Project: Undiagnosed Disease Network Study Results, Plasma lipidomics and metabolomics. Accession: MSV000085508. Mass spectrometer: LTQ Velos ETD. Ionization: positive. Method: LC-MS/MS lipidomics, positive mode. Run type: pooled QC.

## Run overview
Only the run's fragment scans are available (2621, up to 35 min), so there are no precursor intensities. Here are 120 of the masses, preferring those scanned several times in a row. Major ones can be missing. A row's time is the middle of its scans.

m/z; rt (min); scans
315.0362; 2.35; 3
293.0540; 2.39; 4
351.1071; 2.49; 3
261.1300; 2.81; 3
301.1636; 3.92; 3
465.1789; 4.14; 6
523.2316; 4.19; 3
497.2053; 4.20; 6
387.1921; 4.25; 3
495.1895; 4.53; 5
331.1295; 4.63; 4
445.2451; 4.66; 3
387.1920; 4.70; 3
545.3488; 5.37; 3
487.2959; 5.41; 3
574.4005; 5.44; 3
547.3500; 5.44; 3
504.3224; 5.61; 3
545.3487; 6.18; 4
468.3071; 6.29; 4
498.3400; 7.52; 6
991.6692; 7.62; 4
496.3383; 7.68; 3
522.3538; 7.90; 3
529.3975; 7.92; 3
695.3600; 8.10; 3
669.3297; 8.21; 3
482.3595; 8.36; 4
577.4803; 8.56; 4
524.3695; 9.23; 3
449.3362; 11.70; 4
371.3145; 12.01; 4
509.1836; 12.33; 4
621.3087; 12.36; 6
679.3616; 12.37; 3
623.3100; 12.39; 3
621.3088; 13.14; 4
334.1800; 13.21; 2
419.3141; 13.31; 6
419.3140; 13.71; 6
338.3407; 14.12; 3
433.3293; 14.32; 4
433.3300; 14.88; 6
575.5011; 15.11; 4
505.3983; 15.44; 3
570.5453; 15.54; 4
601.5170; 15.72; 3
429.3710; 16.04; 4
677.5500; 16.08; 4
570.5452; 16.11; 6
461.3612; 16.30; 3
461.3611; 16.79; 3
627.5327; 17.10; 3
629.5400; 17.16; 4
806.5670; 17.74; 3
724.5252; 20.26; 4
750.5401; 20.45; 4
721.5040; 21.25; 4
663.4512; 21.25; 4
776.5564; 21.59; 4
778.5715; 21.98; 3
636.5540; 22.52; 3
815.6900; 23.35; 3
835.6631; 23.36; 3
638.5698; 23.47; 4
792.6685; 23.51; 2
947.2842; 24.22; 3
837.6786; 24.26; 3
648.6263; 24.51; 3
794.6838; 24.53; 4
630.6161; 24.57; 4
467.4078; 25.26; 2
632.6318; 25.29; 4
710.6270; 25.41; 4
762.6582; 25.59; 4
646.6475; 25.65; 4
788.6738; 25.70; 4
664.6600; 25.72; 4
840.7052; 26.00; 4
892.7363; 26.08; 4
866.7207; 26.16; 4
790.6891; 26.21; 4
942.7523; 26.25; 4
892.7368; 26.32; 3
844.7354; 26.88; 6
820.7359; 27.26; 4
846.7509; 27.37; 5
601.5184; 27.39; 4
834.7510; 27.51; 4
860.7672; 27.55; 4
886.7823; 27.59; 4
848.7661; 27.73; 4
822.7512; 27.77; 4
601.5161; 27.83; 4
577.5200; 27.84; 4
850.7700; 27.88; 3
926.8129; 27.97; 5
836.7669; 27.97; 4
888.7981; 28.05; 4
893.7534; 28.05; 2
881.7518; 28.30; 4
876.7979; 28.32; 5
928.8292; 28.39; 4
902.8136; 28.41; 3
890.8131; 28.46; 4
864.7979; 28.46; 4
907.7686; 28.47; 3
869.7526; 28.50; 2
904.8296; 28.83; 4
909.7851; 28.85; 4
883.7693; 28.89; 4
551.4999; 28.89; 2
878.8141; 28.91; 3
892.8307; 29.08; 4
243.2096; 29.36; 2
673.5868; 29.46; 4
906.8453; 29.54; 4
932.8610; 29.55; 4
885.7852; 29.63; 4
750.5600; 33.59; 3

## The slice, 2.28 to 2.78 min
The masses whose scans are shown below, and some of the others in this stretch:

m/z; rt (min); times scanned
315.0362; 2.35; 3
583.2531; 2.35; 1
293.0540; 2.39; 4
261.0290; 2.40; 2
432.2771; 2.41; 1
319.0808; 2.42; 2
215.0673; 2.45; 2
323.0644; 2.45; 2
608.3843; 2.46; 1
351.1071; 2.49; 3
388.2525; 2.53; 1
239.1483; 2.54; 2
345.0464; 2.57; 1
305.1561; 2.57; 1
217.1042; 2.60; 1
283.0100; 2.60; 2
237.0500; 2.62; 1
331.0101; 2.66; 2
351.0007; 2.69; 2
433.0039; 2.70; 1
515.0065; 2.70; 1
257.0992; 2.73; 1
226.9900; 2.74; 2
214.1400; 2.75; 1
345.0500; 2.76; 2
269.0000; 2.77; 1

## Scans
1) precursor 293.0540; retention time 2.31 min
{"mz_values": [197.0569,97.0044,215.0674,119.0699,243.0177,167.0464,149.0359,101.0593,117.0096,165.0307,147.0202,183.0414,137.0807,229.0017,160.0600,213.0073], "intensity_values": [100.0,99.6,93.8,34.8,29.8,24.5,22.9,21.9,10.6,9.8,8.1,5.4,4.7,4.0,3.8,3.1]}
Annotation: Likely inorganic or metal-containing ion. This scan alone may not settle the call.

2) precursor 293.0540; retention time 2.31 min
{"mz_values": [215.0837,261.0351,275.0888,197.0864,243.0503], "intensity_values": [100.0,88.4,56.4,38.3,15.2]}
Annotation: Likely inorganic or metal-containing ion. This scan alone may not settle the call.

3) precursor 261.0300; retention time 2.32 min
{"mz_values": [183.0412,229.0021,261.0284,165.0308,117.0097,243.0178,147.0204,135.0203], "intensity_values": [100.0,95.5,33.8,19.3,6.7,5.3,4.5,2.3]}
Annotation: Likely metal adduct ion.

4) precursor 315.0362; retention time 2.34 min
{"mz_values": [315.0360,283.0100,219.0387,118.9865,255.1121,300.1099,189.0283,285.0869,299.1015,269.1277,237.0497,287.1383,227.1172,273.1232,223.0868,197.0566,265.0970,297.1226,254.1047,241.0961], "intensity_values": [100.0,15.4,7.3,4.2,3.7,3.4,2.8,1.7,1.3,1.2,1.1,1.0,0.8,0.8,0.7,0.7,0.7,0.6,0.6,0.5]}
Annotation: Best ion formula, uncertain: C7H18NaO8P2+.
Annotated peaks:
118.9865 CH5NaO3P+
189.0283 C5H11NaO4P+
197.0566 C6H14O5P+
219.0387 C6H13NaO5P+ (CH5O3P lost)
283.0100 C6H14NaO7P2+ (CH4O lost)
315.0360 precursor

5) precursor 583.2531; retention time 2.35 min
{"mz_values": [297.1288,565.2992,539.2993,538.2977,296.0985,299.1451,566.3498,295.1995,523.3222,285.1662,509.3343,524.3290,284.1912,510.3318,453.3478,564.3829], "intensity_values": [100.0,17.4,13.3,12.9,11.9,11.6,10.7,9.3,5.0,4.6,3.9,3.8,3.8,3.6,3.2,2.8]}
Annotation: Likely formula C33H34N4O6 ([M+H]+, ion C33H35N4O6+).

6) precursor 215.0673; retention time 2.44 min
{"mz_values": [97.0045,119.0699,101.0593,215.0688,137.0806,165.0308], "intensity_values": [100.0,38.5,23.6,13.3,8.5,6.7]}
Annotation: Best ion formula, uncertain: C6H16O6P+. Likely class: Organic phosphonic acids and derivatives.
Annotated peaks:
97.0045 CH6O3P+
101.0593 C5H9O2+
119.0699 C5H11O3+ (CH5O3P lost)
165.0308 C5H10O4P+
215.0688 precursor

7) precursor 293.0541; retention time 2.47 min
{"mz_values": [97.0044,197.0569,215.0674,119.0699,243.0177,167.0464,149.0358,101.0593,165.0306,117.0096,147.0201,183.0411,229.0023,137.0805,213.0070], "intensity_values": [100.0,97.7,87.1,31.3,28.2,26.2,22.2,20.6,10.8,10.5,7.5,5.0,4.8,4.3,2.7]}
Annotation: Likely inorganic or metal-containing ion. This scan alone may not settle the call.

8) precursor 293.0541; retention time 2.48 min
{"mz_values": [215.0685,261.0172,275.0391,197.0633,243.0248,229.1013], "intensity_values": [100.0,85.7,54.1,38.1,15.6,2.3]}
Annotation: Likely inorganic or metal-containing ion. This scan alone may not settle the call.

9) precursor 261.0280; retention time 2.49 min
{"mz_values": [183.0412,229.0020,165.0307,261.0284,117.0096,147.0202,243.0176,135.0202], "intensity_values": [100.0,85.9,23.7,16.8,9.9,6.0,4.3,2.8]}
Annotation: Likely metal adduct ion.

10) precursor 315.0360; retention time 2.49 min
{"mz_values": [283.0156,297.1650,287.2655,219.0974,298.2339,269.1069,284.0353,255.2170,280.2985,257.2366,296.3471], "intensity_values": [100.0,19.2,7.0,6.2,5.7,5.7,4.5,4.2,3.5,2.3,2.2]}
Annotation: Likely inorganic or metal-containing ion. This scan alone may not settle the call.

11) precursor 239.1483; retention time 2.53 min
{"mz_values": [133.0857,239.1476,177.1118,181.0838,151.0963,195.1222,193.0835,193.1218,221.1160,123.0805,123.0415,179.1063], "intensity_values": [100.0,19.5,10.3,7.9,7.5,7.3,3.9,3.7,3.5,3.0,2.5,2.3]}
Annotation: Likely pentaethylene glycol, OCCOCCOCCOCCOCCO (C10H22O6, [M+H]+). Likely class: Organooxygen compounds.
Annotated peaks:
133.0857 C6H13O3+ (*CCOCCOCCO)
151.0963 C6H15O4+ (*OCCOCCOCCO)
177.1118 C8H17O4+ (*CCOCCOCCOCCO)
195.1222 C8H19O5+ (C2H4O lost)
239.1476 precursor
Chance of each structure for C10H22O6 [M+H]+:
pentaethylene glycol, OCCOCCOCCOCCOCCO 0.89
not listed 0.11

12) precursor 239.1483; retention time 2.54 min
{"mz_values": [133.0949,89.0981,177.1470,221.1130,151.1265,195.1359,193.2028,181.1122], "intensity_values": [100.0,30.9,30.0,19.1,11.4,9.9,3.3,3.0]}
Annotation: Ion formula C10H23O6+; adduct and structure open. This scan alone may not settle the call. Much of the strong signal is not assigned to this ion.

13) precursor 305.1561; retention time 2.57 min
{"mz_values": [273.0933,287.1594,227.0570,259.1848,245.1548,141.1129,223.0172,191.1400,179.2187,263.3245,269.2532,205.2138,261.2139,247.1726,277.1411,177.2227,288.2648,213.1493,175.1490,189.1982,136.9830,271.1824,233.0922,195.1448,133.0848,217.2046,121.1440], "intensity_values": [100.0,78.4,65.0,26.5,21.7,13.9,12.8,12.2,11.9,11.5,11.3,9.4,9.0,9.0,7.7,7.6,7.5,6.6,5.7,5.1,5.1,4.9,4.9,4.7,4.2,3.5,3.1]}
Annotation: Ion formula C12H26NaO7+; adduct and structure open. This ion alone may not settle the call.

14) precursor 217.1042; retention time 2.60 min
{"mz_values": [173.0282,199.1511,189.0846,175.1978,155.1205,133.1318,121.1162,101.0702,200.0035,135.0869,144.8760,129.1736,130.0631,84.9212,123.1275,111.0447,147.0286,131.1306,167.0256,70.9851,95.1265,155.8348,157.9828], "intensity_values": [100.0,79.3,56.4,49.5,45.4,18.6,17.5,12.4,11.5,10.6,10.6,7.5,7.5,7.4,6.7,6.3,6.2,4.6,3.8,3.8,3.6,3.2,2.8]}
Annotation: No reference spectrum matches. No formula scored well. Small ions: 101.0702 C4H9N2O+.

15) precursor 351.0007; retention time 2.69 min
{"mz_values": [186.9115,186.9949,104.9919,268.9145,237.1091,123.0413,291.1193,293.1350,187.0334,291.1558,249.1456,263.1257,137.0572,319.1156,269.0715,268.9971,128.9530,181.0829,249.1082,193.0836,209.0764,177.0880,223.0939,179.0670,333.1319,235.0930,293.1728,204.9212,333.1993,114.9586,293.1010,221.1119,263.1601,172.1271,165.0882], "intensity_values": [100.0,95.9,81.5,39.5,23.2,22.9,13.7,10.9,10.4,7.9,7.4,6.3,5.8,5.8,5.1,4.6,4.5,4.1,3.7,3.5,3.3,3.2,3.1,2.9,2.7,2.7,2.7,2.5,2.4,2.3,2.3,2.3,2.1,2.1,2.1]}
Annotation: Likely salt cluster ion: C8H12O8Na5+. This scan alone may not settle the call.

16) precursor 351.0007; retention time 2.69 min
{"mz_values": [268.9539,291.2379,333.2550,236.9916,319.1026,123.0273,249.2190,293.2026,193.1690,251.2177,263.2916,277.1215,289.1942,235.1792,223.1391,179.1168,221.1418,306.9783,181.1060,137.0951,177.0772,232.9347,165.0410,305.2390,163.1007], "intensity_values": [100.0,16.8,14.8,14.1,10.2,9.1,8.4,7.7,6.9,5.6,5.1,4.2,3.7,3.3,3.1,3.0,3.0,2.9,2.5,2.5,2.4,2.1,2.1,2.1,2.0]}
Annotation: Likely salt cluster ion: C8H12O8Na5+. This scan alone may not settle the call.

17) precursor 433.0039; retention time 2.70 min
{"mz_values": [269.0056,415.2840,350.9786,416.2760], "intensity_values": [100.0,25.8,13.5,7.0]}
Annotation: Likely inorganic or metal-containing ion. This scan alone may not settle the call.

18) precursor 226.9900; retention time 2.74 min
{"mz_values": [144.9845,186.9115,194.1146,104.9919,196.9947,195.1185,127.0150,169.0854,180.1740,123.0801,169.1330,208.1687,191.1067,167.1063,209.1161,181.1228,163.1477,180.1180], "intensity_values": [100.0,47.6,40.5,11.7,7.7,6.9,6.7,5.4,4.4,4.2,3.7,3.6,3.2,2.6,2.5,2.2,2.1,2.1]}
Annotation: Likely inorganic or metal-containing ion. This scan alone may not settle the call.

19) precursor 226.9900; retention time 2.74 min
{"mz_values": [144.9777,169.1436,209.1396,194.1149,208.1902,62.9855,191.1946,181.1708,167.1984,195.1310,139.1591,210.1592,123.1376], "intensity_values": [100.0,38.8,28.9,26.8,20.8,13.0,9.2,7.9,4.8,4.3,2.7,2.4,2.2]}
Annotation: Likely inorganic or metal-containing ion. This scan alone may not settle the call.

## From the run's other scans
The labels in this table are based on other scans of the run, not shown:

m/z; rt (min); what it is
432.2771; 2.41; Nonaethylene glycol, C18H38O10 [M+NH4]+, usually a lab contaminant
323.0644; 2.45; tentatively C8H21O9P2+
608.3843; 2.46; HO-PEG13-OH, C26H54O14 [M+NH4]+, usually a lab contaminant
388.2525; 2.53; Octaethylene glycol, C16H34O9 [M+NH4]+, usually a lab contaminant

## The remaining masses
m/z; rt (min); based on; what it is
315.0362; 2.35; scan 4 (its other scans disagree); tentatively C7H18NaO8P2+
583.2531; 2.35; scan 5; probably C33H34N4O6 [M+H]+
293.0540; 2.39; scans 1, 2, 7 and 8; probably an inorganic or metal-containing ion
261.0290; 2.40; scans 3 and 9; probably a metal adduct ion
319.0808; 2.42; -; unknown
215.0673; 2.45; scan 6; tentatively C6H16O6P+
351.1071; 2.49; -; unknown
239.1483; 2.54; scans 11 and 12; likely pentaethylene glycol, C10H22O6 [M+H]+, usually a lab contaminant
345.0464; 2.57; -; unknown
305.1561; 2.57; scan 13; probably C12H26NaO7+
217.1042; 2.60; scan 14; unknown
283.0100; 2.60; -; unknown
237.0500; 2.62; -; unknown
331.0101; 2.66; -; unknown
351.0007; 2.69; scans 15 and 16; probably a salt cluster ion
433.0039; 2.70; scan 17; probably an inorganic or metal-containing ion
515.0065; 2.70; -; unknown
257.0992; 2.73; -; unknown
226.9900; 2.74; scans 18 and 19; probably an inorganic or metal-containing ion
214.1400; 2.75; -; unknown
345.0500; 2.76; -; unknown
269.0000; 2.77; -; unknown